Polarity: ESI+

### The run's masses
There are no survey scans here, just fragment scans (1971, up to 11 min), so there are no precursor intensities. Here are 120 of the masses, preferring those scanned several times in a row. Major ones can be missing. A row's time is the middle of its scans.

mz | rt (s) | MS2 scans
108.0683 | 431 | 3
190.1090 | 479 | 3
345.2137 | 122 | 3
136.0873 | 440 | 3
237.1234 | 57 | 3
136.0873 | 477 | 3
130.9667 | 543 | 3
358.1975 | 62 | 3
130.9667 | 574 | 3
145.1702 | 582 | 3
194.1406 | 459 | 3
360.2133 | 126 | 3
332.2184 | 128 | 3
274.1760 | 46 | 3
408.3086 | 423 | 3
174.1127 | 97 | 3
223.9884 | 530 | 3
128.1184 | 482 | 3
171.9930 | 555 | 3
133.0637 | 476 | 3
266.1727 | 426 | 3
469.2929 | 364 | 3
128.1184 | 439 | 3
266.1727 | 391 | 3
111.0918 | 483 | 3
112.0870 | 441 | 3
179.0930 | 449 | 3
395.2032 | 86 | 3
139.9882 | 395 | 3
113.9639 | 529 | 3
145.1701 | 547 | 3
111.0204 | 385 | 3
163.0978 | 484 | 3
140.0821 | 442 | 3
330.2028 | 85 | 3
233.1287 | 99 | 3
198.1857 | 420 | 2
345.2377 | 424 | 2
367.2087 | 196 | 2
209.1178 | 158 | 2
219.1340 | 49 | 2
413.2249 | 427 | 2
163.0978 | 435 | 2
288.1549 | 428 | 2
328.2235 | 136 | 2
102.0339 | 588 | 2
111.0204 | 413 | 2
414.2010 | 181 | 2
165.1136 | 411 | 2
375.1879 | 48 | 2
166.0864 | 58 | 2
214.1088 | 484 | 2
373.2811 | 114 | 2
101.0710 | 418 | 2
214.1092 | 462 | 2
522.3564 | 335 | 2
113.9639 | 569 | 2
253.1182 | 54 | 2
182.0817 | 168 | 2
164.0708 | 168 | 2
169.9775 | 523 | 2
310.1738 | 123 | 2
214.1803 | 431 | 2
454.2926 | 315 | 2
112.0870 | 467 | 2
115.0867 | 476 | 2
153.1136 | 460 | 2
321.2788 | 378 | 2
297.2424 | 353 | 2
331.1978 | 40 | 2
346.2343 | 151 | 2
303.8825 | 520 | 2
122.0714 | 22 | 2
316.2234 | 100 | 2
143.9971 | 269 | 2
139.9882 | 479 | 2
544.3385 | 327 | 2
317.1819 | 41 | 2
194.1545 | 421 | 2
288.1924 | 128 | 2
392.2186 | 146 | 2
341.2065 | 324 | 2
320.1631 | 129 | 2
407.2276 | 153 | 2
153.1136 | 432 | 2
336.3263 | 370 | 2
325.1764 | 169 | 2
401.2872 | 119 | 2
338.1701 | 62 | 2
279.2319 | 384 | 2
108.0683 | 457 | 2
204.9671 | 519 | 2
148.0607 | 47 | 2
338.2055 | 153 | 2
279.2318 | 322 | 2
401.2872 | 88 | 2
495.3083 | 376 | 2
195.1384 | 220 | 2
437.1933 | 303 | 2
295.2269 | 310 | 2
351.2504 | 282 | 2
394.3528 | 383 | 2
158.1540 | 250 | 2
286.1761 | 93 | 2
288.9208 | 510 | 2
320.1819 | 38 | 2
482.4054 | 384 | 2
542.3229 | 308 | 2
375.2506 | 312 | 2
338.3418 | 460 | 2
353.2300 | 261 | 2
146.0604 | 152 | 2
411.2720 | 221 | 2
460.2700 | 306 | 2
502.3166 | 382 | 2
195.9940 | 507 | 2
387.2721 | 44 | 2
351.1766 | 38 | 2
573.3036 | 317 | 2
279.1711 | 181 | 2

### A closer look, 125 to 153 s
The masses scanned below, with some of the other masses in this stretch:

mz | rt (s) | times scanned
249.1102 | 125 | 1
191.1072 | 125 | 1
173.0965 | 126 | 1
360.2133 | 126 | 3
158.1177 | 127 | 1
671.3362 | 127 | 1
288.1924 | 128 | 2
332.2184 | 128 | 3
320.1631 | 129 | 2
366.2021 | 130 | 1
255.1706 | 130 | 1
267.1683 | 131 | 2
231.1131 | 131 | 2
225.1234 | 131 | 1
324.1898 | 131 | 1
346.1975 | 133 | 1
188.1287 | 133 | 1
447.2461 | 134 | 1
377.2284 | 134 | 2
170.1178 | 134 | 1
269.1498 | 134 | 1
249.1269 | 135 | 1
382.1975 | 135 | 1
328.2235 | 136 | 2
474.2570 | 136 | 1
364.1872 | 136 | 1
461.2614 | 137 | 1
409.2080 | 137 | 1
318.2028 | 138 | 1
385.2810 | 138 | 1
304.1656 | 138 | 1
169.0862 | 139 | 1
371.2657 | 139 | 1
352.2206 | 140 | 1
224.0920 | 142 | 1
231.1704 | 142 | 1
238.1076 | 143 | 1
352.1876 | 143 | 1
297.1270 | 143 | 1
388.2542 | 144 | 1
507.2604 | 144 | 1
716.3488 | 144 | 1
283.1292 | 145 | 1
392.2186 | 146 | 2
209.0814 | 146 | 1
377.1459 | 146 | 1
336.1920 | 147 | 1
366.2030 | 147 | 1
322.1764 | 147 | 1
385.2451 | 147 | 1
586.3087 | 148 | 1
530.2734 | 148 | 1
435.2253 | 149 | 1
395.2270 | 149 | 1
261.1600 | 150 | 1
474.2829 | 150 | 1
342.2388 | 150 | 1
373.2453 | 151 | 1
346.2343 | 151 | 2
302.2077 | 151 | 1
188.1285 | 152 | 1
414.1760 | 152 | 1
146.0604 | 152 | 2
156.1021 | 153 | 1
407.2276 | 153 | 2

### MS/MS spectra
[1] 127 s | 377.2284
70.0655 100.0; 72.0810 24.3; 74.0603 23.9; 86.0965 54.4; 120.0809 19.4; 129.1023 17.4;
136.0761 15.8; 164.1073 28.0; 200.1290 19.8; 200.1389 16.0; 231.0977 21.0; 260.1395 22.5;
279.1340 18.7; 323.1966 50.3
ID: Tentative composition C17H33N2O7+.
Peaks: m/z 70.0655 C4H8N+; m/z 72.0810 C4H10N+; m/z 74.0603 C3H8NO+; m/z 86.0965 C5H12N+; m/z 120.0809 C8H10N+; m/z 129.1023 C6H13N2O+; m/z 136.0761 C8H10NO+; m/z 164.1073 C10H14NO+; m/z 200.1290 C10H18NO3+; m/z 231.0977 C9H15N2O5+; m/z 279.1340 C14H19N2O4+; m/z 323.1966 C17H27N2O4+ (loss of 3 H2O)

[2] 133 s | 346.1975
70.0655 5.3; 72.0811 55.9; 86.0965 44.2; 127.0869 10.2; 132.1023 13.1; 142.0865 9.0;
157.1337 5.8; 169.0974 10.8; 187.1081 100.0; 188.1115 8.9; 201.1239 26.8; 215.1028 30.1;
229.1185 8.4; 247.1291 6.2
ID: C15H28N3O6+; most likely C15H27N3O6 as [M+H]+. No structure assigned.
Peaks: m/z 70.0655 C4H8N+; m/z 72.0811 C4H10N+; m/z 86.0965 C5H12N+; m/z 127.0869 C6H11N2O+; m/z 132.1023 C6H14NO2+; m/z 142.0865 C7H12NO2+; m/z 157.1337 C8H17N2O+; m/z 169.0974 C8H13N2O2+; m/z 187.1081 C8H15N2O3+; m/z 201.1239 C9H17N2O3+; m/z 215.1028 C9H15N2O4+; m/z 229.1185 C10H17N2O4+; m/z 247.1291 C10H19N2O5+ (loss of C5H9NO)
Ranked candidates for C15H27N3O6 [M+H]+: Val-Asp-Ile, CCC(C)C(NC(=O)C(CC(=O)O)NC(=O)C(N)C(C)C)C(=O)O 0.09; Val-Asp-Leu, CC(C)CC(NC(=O)C(CC(=O)O)NC(=O)C(N)C(C)C)C(=O)O 0.07; none of these 0.84

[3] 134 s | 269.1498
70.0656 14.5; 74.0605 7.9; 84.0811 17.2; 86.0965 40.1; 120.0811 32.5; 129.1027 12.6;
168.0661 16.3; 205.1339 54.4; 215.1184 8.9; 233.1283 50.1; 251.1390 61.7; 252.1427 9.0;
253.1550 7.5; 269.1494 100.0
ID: C13H21N2O4+; most likely C13H20N2O4 as [M+H]+. No structure assigned.
Peaks: m/z 70.0656 C4H8N+; m/z 74.0605 C3H8NO+; m/z 84.0811 C5H10N+; m/z 86.0965 C5H12N+; m/z 120.0811 C8H10N+; m/z 129.1027 C6H13N2O+; m/z 168.0661 C8H10NO3+; m/z 205.1339 C12H17N2O+ (loss of CH2O2 + H2O); m/z 215.1184 C13H15N2O+ (loss of 3 H2O); m/z 233.1283 C13H17N2O2+ (loss of 2 H2O); m/z 251.1390 C13H19N2O3+ (loss of H2O); m/z 269.1494 precursor

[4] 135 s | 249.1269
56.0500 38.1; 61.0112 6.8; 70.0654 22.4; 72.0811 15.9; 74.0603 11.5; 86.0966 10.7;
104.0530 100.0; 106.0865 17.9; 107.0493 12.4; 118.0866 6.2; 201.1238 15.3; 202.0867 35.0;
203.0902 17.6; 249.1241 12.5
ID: C10H21N2O3S+; most likely C10H20N2O3S as [M+H]+. No structure assigned.
Peaks: m/z 56.0500 C3H6N+; m/z 61.0112 C2H5S+; m/z 70.0654 C4H8N+; m/z 72.0811 C4H10N+; m/z 74.0603 C3H8NO+; m/z 86.0966 C5H12N+; m/z 104.0530 C4H10NS+; m/z 106.0865 C4H12NO2+; m/z 107.0493 C7H7O+; m/z 118.0866 C5H12NO2+; m/z 201.1238 C9H17N2O3+ (loss of CH4S)
Ranked candidates for C10H20N2O3S [M+H]+: met-val, CSCCC(N)C(=O)NC(C(=O)O)C(C)C 0.30; none of these 0.70

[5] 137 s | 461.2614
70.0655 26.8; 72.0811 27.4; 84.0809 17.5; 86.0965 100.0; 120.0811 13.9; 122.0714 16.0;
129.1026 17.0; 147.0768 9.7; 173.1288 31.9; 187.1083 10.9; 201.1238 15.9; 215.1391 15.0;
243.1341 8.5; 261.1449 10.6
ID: C20H37N4O8+; most likely C20H36N4O8 as [M+H]+. No structure assigned.
Peaks: m/z 70.0655 C4H8N+; m/z 72.0811 C4H10N+; m/z 84.0809 C5H10N+; m/z 86.0965 C5H12N+; m/z 120.0811 C8H10N+; m/z 122.0714 C6H8N3+; m/z 129.1026 C6H13N2O+; m/z 147.0768 C5H11N2O3+; m/z 173.1288 C8H17N2O2+; m/z 187.1083 C8H15N2O3+; m/z 201.1238 C9H17N2O3+; m/z 215.1391 C10H19N2O3+; m/z 243.1341 C11H19N2O4+; m/z 261.1449 C11H21N2O5+

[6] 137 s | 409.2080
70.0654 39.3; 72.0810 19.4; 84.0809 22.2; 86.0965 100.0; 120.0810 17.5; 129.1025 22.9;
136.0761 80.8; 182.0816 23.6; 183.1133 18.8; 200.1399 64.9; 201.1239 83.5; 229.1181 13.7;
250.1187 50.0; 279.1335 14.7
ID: C19H29N4O6+; most likely C19H28N4O6 as [M+H]+. No structure assigned. Likely class: Polypeptides.
Peaks: m/z 70.0654 C4H8N+; m/z 72.0810 C4H10N+; m/z 84.0809 C5H10N+; m/z 86.0965 C5H12N+; m/z 120.0810 C8H10N+; m/z 129.1025 C6H13N2O+; m/z 136.0761 C8H10NO+; m/z 182.0816 C9H12NO3+; m/z 183.1133 C9H15N2O2+; m/z 200.1399 C9H18N3O2+; m/z 201.1239 C9H17N2O3+; m/z 229.1181 C10H17N2O4+; m/z 250.1187 C12H16N3O3+; m/z 279.1335 C14H19N2O4+

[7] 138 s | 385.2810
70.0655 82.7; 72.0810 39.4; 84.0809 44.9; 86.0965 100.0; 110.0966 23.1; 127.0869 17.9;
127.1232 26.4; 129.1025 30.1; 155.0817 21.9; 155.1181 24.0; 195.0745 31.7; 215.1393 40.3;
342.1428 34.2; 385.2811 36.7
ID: Tentative composition C19H37N4O4+.
Peaks: m/z 70.0655 C4H8N+; m/z 72.0810 C4H10N+; m/z 84.0809 C5H10N+; m/z 86.0965 C5H12N+; m/z 110.0966 C7H12N+; m/z 127.0869 C6H11N2O+; m/z 127.1232 C7H15N2+; m/z 129.1025 C6H13N2O+; m/z 155.0817 C7H11N2O2+; m/z 155.1181 C8H15N2O+; m/z 215.1393 C10H19N2O3+; m/z 385.2811 precursor

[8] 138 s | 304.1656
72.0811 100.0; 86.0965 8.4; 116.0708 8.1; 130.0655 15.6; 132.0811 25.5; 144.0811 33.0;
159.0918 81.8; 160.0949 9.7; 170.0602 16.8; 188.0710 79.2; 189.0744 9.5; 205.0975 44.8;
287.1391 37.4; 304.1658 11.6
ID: [M+H]+ of C16H21N3O3. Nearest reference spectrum Val-trp, CC(C)C(N)C(=O)NC(Cc1c[nH]c2ccccc12)C(=O)O; the fit is partial, so an isomer is as likely.
Peaks: m/z 72.0811 C4H10N+; m/z 86.0965 C5H12N+; m/z 116.0708 C5H10NO2+; m/z 130.0655 C9H8N+; m/z 132.0811 C9H10N+; m/z 144.0811 C10H10N+; m/z 159.0918 C10H11N2+; m/z 170.0602 C11H8NO+; m/z 188.0710 C11H10NO2+; m/z 205.0975 C11H13N2O2+ (loss of C5H9NO); m/z 287.1391 C16H19N2O3+ (loss of NH3); m/z 304.1658 precursor

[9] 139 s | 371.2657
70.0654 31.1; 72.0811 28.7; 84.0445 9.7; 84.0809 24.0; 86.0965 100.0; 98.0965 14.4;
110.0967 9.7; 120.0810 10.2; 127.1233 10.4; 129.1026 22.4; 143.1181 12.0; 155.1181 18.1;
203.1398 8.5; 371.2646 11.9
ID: Tentative composition C18H35N4O4+.
Peaks: m/z 70.0654 C4H8N+; m/z 72.0811 C4H10N+; m/z 84.0445 C4H6NO+; m/z 84.0809 C5H10N+; m/z 86.0965 C5H12N+; m/z 98.0965 C6H12N+; m/z 110.0967 C7H12N+; m/z 120.0810 C8H10N+; m/z 127.1233 C7H15N2+; m/z 129.1026 C6H13N2O+; m/z 143.1181 C7H15N2O+; m/z 155.1181 C8H15N2O+; m/z 203.1398 C9H19N2O3+; m/z 371.2646 precursor

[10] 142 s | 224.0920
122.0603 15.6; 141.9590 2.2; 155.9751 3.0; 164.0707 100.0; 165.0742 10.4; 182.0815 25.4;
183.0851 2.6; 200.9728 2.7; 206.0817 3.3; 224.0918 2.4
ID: The ion is C11H14NO4+.
Peaks: m/z 122.0603 C7H8NO+; m/z 164.0707 C9H10NO2+ (loss of C2H4O2); m/z 182.0815 C9H12NO3+ (loss of C2H2O); m/z 224.0918 precursor

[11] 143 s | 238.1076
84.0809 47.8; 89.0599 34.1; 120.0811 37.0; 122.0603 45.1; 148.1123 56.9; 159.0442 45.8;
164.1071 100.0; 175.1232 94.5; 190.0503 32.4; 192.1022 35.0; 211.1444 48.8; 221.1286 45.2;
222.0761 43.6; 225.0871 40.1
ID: The ion is C12H16NO4+.
Peaks: m/z 84.0809 C5H10N+; m/z 89.0599 C4H9O2+; m/z 120.0811 C8H10N+; m/z 122.0603 C7H8NO+; m/z 148.1123 C10H14N+ (loss of C2H2O4); m/z 159.0442 C10H7O2+; m/z 164.1071 C10H14NO+ (loss of C2H2O3); m/z 190.0503 C10H8NO3+; m/z 192.1022 C11H14NO2+ (loss of CH2O2); m/z 222.0761 C11H12NO4+ (loss of CH4)
Ranked candidates for C12H15NO4 [M+H]+: CC1OC(=O)C(n2c(C=O)ccc2CO)C1C 0.10; Cc1ccc(C=O)n1CCCCC(=O)C(=O)O (in silico) 0.06; CC1OC(=O)Cn2c(C=O)ccc2C(O)C1C 0.05; none of these 0.79

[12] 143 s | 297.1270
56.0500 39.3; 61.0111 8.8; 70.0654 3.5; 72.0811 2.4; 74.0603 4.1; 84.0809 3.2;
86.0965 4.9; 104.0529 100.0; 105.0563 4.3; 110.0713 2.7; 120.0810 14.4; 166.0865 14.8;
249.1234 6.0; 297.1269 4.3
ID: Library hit: H-Met-Phe-OH; C14H20N2O3S; [M+H]+; C(Cc1ccccc1)(NC(=O)C(N)CCSC)C(=O)O.
Peaks: m/z 56.0500 C3H6N+; m/z 61.0111 C2H5S+; m/z 70.0654 C4H8N+; m/z 72.0811 C4H10N+; m/z 74.0603 C3H8NO+; m/z 84.0809 C5H10N+; m/z 86.0965 C5H12N+; m/z 104.0529 C4H10NS+ from *C(N)CCSC; m/z 120.0810 C8H10N+ phenylalanine immonium; m/z 166.0865 C9H12NO2+ from *NC(Cc1ccccc1)C(=O)O; m/z 249.1234 C13H17N2O3+ (loss of CH4S); m/z 297.1269 precursor

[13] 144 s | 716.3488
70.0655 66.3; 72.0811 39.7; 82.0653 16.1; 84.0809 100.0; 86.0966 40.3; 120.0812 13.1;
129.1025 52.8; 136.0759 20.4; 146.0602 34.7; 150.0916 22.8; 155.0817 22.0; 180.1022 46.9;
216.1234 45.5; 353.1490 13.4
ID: Fragments with one fitting formula: 155.0817 C7H11N2O2+, 150.0916 C9H12NO+, 136.0759 C8H10NO+, 129.1025 C6H13N2O+, 120.0812 C8H10N+, 86.0966 C5H12N+, 84.0809 C5H10N+, 82.0653 C5H8N+, 72.0811 C4H10N+, 70.0655 C4H8N+. Often a marker: 136.0759 (tyrosine immonium), 86.0966 (leucine or isoleucine immonium), 84.0809 (lysine or pipecolate immonium); isomers are possible. No confident formula. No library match.

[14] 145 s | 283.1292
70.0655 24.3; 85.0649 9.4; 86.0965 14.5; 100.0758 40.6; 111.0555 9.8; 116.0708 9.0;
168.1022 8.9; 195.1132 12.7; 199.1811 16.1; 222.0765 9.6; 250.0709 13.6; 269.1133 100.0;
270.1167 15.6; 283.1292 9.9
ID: Fragments with one fitting formula: 168.1022 C9H14NO2+, 116.0708 C5H10NO2+, 111.0555 C5H7N2O+, 100.0758 C5H10NO+, 86.0965 C5H12N+, 85.0649 C5H9O+, 70.0655 C4H8N+. Often a marker: 70.0655 (proline immonium); isomers are possible. Ranked ion formulas (unconfirmed): C13H19N2O5+ 0.23. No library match.

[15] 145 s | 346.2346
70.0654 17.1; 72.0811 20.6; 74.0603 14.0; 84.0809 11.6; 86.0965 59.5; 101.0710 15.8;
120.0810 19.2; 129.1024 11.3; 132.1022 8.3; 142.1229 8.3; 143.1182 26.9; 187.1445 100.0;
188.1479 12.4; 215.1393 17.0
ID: C16H32N3O5+; most likely C16H31N3O5 as [M+H]+. No structure assigned. Likely class: Polypeptides.
Peaks: m/z 70.0654 C4H8N+; m/z 72.0811 C4H10N+; m/z 74.0603 C3H8NO+; m/z 84.0809 C5H10N+; m/z 86.0965 C5H12N+; m/z 101.0710 C4H9N2O+; m/z 120.0810 C8H10N+; m/z 129.1024 C6H13N2O+; m/z 132.1022 C6H14NO2+; m/z 142.1229 C8H16NO+; m/z 143.1182 C7H15N2O+; m/z 187.1445 C9H19N2O2+; m/z 215.1393 C10H19N2O3+
Ranked candidates for C16H31N3O5 [M+H]+: Thr-Ile-Leu, CCC(C)C(NC(=O)C(N)C(C)O)C(=O)NC(CC(C)C)C(=O)O 0.10; Thr-Ile-Ile, CCC(C)C(NC(=O)C(NC(=O)C(N)C(C)O)C(C)CC)C(=O)O 0.08; Thr-Leu-Ile, CCC(C)C(NC(=O)C(CC(C)C)NC(=O)C(N)C(C)O)C(=O)O 0.05; Thr-Leu-Leu, CC(C)CC(NC(=O)C(CC(C)C)NC(=O)C(N)C(C)O)C(=O)O 0.04; none of these 0.73

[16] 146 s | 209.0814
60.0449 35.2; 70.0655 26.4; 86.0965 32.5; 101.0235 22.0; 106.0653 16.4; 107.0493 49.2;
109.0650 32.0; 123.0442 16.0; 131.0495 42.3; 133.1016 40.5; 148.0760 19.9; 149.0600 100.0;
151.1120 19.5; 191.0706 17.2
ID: Neutral losses: H2O to 191.0706, C2H4O2 to 149.0600. Fragments with one fitting formula: 133.1016 C10H13+, 123.0442 C7H7O2+, 109.0650 C7H9O+, 107.0493 C7H7O+, 106.0653 C7H8N+, 101.0235 C4H5O3+, 70.0655 C4H8N+, 60.0449 C2H6NO+. Often a marker: 70.0655 (proline immonium); isomers are possible. No confident formula. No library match.

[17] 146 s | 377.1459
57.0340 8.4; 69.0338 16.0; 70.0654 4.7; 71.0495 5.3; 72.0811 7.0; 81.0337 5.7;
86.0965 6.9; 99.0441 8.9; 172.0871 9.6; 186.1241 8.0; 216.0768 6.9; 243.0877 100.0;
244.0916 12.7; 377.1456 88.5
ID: Formula C17H20N4O6, ion [M+H]+. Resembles Riboflavin (Cc1cc2nc3c(=O)[nH]c(=O)nc-3n(CC(O)C(O)C(O)CO)c2cc1C) but not peak for peak; possibly an isomer.
Peaks: m/z 57.0340 C3H5O+; m/z 69.0338 C4H5O+; m/z 71.0495 C4H7O+; m/z 81.0337 C5H5O+; m/z 99.0441 C5H7O2+; m/z 172.0871 C10H10N3+; m/z 216.0768 C11H10N3O2+; m/z 243.0877 C12H11N4O2+; m/z 377.1456 precursor

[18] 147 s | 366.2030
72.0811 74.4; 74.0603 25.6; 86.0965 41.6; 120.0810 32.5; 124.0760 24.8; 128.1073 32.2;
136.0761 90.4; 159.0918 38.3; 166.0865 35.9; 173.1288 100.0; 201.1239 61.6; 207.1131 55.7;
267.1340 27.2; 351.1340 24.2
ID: C18H28N3O5+; most likely C18H27N3O5 as [M+H]+. No structure assigned.
Peaks: m/z 72.0811 C4H10N+; m/z 74.0603 C3H8NO+; m/z 86.0965 C5H12N+; m/z 120.0810 C8H10N+; m/z 124.0760 C7H10NO+; m/z 128.1073 C7H14NO+; m/z 136.0761 C8H10NO+; m/z 159.0918 C10H11N2+; m/z 166.0865 C9H12NO2+; m/z 173.1288 C8H17N2O2+; m/z 201.1239 C9H17N2O3+; m/z 207.1131 C11H15N2O2+; m/z 267.1340 C13H19N2O4+ (loss of C5H9NO)
Ranked candidates for C18H27N3O5 [M+H]+: Val-Thr-Phe, CC(C)C(N)C(=O)NC(C(=O)NC(Cc1ccccc1)C(=O)O)C(C)O 0.48; Thr-Val-Phe, CC(C)C(NC(=O)C(N)C(C)O)C(=O)NC(Cc1ccccc1)C(=O)O 0.04; none of these 0.48

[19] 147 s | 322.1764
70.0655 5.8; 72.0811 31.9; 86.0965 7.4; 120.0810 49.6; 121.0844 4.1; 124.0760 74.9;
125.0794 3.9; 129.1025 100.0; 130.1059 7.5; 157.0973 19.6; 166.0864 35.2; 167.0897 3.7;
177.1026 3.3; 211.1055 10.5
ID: C16H24N3O4+; most likely C16H23N3O4 as [M+H]+. No structure assigned.
Peaks: m/z 70.0655 C4H8N+; m/z 72.0811 C4H10N+; m/z 86.0965 C5H12N+; m/z 120.0810 C8H10N+; m/z 124.0760 C7H10NO+; m/z 129.1025 C6H13N2O+; m/z 157.0973 C7H13N2O2+; m/z 166.0864 C9H12NO2+

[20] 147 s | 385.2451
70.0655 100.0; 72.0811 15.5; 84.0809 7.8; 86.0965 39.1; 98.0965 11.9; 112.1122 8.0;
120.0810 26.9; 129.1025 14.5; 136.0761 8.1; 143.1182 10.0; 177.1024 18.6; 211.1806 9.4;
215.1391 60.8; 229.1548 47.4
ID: C18H33N4O5+; most likely C18H32N4O5 as [M+H]+. No structure assigned.
Peaks: m/z 70.0655 C4H8N+; m/z 72.0811 C4H10N+; m/z 84.0809 C5H10N+; m/z 86.0965 C5H12N+; m/z 98.0965 C6H12N+; m/z 112.1122 C7H14N+; m/z 120.0810 C8H10N+; m/z 129.1025 C6H13N2O+; m/z 136.0761 C8H10NO+; m/z 143.1182 C7H15N2O+; m/z 177.1024 C10H13N2O+; m/z 211.1806 C12H23N2O+; m/z 215.1391 C10H19N2O3+; m/z 229.1548 C11H21N2O3+

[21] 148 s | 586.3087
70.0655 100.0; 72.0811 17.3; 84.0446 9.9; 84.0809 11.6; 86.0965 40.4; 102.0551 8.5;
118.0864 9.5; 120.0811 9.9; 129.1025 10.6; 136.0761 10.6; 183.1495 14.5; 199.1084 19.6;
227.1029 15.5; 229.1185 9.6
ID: C26H44N5O10+; most likely C26H43N5O10 as [M+H]+. No structure assigned.
Peaks: m/z 70.0655 C4H8N+; m/z 72.0811 C4H10N+; m/z 84.0446 C4H6NO+; m/z 84.0809 C5H10N+; m/z 86.0965 C5H12N+; m/z 102.0551 C4H8NO2+; m/z 118.0864 C5H12NO2+; m/z 120.0811 C8H10N+; m/z 129.1025 C6H13N2O+; m/z 136.0761 C8H10NO+; m/z 183.1495 C10H19N2O+; m/z 199.1084 C9H15N2O3+; m/z 227.1029 C10H15N2O4+; m/z 229.1185 C10H17N2O4+
Ranked candidates for C26H43N5O10 [M+H]+: CC(C)CC(N)C(=O)N1CCCC1C(=O)NC(CCC(=O)O)C(=O)NC(CCC(=O)O)C(=O)NC(C(=O)O)C(C)C 0.07; CCC(C)C(N)C(=O)N1CCCC1C(=O)NC(CCC(=O)O)C(=O)NC(CCC(=O)O)C(=O)NC(C(=O)O)C(C)C (in silico) 0.03; none of these 0.90

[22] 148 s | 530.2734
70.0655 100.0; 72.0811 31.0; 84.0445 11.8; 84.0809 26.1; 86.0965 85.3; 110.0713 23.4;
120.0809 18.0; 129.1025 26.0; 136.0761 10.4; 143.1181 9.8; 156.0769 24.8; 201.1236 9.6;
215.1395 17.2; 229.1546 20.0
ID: Fragments with one fitting formula: 156.0769 C6H10N3O2+, 143.1181 C7H15N2O+, 136.0761 C8H10NO+, 129.1025 C6H13N2O+, 120.0809 C8H10N+, 110.0713 C5H8N3+, 86.0965 C5H12N+, 84.0809 C5H10N+, 84.0445 C4H6NO+, 72.0811 C4H10N+, 70.0655 C4H8N+. Often a marker: 120.0809 (phenylalanine immonium), 110.0713 (histidine immonium), 86.0965 (leucine or isoleucine immonium); isomers are possible. No confident formula. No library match.

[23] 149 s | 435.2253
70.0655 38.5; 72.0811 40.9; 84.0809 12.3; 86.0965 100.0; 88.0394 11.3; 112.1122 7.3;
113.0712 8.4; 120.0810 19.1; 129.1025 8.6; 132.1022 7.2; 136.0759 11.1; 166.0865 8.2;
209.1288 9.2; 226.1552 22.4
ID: Fragments with one fitting formula: 166.0865 C9H12NO2+, 136.0759 C8H10NO+, 132.1022 C6H14NO2+, 129.1025 C6H13N2O+, 120.0810 C8H10N+, 113.0712 C5H9N2O+, 112.1122 C7H14N+, 88.0394 C3H6NO2+, 86.0965 C5H12N+, 84.0809 C5H10N+, 72.0811 C4H10N+, 70.0655 C4H8N+. Often a marker: 120.0810 (phenylalanine immonium), 86.0965 (leucine or isoleucine immonium), 70.0655 (proline immonium); isomers are possible. No confident formula. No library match.

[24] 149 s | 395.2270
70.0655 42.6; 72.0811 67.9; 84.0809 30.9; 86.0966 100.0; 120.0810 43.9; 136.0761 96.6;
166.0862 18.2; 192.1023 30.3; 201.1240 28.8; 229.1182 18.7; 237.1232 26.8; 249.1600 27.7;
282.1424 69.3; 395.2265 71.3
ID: Tentative composition C17H32N4NaO5+.
Peaks: m/z 70.0655 C4H8N+; m/z 72.0811 C4H10N+; m/z 84.0809 C5H10N+; m/z 86.0966 C5H12N+; m/z 120.0810 C8H10N+; m/z 136.0761 C8H10NO+; m/z 166.0862 C9H12NO2+; m/z 192.1023 C11H14NO2+; m/z 201.1240 C9H17N2O3+; m/z 229.1182 C10H17N2O4+; m/z 237.1232 C12H17N2O3+; m/z 249.1600 C14H21N2O2+; m/z 282.1424 C11H21N3NaO4+; m/z 395.2265 precursor

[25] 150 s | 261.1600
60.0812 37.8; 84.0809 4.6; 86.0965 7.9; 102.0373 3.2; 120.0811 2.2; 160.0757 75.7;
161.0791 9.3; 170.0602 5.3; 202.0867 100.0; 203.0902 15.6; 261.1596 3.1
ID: The ion is C15H21N2O2+. Likely class: Carboxylic acids and derivatives.
Peaks: m/z 60.0812 C3H10N+; m/z 84.0809 C5H10N+; m/z 86.0965 C5H12N+; m/z 160.0757 C10H10NO+; m/z 202.0867 C12H12NO2+ (loss of C3H9N); m/z 261.1596 precursor

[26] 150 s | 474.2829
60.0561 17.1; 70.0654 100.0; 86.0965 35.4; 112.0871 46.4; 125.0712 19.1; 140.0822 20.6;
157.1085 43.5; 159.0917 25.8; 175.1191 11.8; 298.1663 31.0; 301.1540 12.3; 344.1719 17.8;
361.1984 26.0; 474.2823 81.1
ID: Tentatively CCC(C)C(NC(=O)C(Cc1c[nH]c2ccccc12)NC(=O)C(N)CCCN=C(N)N)C(=O)O or a related isomer (C23H35N7O4, [M+H]+).
Peaks: m/z 70.0654 C4H8N+; m/z 86.0965 C5H12N+; m/z 112.0871 C5H10N3+; m/z 125.0712 C6H9N2O+; m/z 140.0822 C6H10N3O+; m/z 157.1085 C6H13N4O+; m/z 159.0917 C10H11N2+; m/z 175.1191 C6H15N4O2+; m/z 298.1663 C16H20N5O+; m/z 301.1540 C15H19N5O2+•; m/z 344.1719 C17H22N5O3+; m/z 361.1984 C17H25N6O3+; m/z 474.2823 precursor

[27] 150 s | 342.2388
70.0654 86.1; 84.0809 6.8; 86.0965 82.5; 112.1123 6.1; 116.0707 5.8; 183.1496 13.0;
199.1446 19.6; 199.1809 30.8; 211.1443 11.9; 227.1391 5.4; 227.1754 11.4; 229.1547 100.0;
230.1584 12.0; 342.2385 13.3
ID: Tentative: diprotin A (C17H31N3O4, [M+H]+), CCC(C)C(N)C(=O)N1CCCC1C(=O)NC(C(=O)O)C(C)CC, or a close isomer.
Peaks: m/z 70.0654 C4H8N+; m/z 84.0809 C5H10N+; m/z 86.0965 C5H12N+; m/z 116.0707 C5H10NO2+; m/z 183.1496 C10H19N2O+; m/z 211.1443 C11H19N2O2+; m/z 229.1547 C11H21N2O3+; m/z 342.2385 precursor

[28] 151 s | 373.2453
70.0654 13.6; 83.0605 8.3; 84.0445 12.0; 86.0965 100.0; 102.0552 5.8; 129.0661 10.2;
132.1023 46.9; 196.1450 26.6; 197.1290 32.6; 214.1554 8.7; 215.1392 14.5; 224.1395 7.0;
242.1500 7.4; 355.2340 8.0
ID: Tentatively Gln-Leu-Ile, CCC(C)C(NC(=O)C(CC(C)C)NC(=O)C(N)CCC(N)=O)C(=O)O or a related isomer (C17H32N4O5, [M+H]+).
Peaks: m/z 70.0654 C4H8N+; m/z 83.0605 C4H7N2+; m/z 84.0445 C4H6NO+; m/z 86.0965 C5H12N+; m/z 102.0552 C4H8NO2+; m/z 129.0661 C5H9N2O2+; m/z 132.1023 C6H14NO2+; m/z 196.1450 C10H18N3O+; m/z 197.1290 C10H17N2O2+; m/z 214.1554 C10H20N3O2+; m/z 215.1392 C10H19N2O3+; m/z 224.1395 C11H18N3O2+; m/z 242.1500 C11H20N3O3+; m/z 355.2340 C17H31N4O4+ (loss of H2O)

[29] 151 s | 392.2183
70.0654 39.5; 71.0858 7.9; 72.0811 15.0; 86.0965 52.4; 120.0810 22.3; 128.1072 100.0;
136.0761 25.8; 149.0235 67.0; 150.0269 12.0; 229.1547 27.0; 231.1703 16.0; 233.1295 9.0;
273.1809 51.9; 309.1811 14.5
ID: C20H30N3O5+; most likely C20H29N3O5 as [M+H]+. No structure assigned.
Peaks: m/z 70.0654 C4H8N+; m/z 71.0858 C5H11+; m/z 72.0811 C4H10N+; m/z 86.0965 C5H12N+; m/z 120.0810 C8H10N+; m/z 128.1072 C7H14NO+; m/z 136.0761 C8H10NO+; m/z 149.0235 C8H5O3+; m/z 229.1547 C11H21N2O3+; m/z 231.1703 C11H23N2O3+; m/z 233.1295 C13H17N2O2+; m/z 273.1809 C13H25N2O4+; m/z 309.1811 C16H25N2O4+ (loss of C4H5NO)

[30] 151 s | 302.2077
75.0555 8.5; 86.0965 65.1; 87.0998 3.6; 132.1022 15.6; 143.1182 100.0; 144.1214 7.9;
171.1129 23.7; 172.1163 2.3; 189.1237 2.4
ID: C14H28N3O4+; most likely C14H27N3O4 as [M+H]+. No structure assigned.
Peaks: m/z 75.0555 C2H7N2O+; m/z 86.0965 C5H12N+; m/z 132.1022 C6H14NO2+; m/z 143.1182 C7H15N2O+; m/z 171.1129 C8H15N2O2+
Ranked candidates for C14H27N3O4 [M+H]+: Gly-Ile-Ile, CCC(C)C(NC(=O)C(NC(=O)CN)C(C)CC)C(=O)O 0.17; Gly-Leu-Ile, CCC(C)C(NC(=O)C(CC(C)C)NC(=O)CN)C(=O)O 0.05; Gly-Ile-Leu, CCC(C)C(NC(=O)CN)C(=O)NC(CC(C)C)C(=O)O 0.04; none of these 0.74

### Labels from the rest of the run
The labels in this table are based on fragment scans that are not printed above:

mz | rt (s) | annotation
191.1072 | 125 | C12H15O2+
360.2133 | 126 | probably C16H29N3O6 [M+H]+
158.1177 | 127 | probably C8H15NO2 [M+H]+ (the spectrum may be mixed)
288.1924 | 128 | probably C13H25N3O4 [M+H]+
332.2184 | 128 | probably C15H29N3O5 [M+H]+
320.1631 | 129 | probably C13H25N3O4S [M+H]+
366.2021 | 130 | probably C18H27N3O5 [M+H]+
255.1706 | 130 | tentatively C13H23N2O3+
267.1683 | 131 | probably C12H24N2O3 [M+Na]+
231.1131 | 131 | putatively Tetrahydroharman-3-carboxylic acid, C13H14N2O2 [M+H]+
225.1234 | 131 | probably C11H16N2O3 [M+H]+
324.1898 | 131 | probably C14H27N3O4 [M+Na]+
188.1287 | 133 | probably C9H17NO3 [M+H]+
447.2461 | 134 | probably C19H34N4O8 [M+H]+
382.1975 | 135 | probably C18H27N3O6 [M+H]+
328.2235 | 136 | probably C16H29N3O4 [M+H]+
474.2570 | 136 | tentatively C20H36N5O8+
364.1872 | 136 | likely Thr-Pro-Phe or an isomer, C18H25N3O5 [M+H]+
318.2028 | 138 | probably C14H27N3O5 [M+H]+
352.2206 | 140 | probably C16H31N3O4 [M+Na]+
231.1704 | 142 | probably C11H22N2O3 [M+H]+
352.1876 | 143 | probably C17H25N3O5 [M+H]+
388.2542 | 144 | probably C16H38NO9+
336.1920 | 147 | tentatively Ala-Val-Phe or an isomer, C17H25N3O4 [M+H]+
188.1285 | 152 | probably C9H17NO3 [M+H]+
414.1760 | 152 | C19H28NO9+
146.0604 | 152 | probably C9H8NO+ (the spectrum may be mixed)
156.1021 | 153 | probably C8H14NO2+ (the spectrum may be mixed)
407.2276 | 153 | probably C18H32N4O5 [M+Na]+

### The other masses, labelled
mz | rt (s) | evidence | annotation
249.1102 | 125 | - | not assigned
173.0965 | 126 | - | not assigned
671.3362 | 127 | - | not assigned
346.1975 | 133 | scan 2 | probably C15H27N3O6 [M+H]+
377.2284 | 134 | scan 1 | tentatively C17H33N2O7+
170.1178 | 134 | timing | probably [M+H-H2O]+ of the molecule that gives 188.1287 (C9H17NO3)
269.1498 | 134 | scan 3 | probably C13H20N2O4 [M+H]+
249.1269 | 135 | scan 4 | probably C10H20N2O3S [M+H]+
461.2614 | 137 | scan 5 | probably C20H36N4O8 [M+H]+
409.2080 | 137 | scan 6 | probably C19H28N4O6 [M+H]+
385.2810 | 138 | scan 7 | tentatively C19H37N4O4+
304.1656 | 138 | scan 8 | tentatively Val-trp or an isomer, C16H21N3O3 [M+H]+
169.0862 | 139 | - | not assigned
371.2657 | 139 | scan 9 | tentatively C18H35N4O4+
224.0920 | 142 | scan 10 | C11H14NO4+
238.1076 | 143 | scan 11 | C12H16NO4+
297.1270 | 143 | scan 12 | putatively H-Met-Phe-OH, C14H20N2O3S [M+H]+
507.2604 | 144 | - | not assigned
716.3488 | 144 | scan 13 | not assigned
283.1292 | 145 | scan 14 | not assigned
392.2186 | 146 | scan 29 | probably C20H29N3O5 [M+H]+
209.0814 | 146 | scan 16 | not assigned
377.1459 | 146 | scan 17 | tentatively Riboflavin or an isomer, C17H20N4O6 [M+H]+
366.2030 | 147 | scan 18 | probably C18H27N3O5 [M+H]+
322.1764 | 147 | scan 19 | probably C16H23N3O4 [M+H]+
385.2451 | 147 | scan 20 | probably C18H32N4O5 [M+H]+
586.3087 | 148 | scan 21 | probably C26H43N5O10 [M+H]+
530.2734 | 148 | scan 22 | not assigned
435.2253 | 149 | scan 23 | not assigned
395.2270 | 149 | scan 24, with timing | probably [M+Na]+ of the molecule that gives 373.2453 (tentatively Gln-Leu-Ile or an isomer)
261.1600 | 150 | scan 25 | C15H21N2O2+
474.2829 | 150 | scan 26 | tentatively CCC(C)C(NC(=O)C(Cc1c[nH]c2ccccc12)NC(=O)C(N)CCCN=C(N)N)C(=O)O or an isomer, C23H35N7O4 [M+H]+
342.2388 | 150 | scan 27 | tentatively diprotin A or an isomer, C17H31N3O4 [M+H]+
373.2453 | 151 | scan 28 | tentatively Gln-Leu-Ile or an isomer, C17H32N4O5 [M+H]+
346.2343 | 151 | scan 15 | probably C16H31N3O5 [M+H]+
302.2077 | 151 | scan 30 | probably C14H27N3O4 [M+H]+

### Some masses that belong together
- At 133 s, 2 masses probably come from one molecule, C9H17NO3: 188.1287 [M+H]+ and 170.1178 [M+H-H2O]+.
- At 151 s, 2 masses probably come from one molecule, tentatively Gln-Leu-Ile or an isomer (C17H32N4O5): 373.2453 [M+H]+ and 395.2270 [M+Na]+.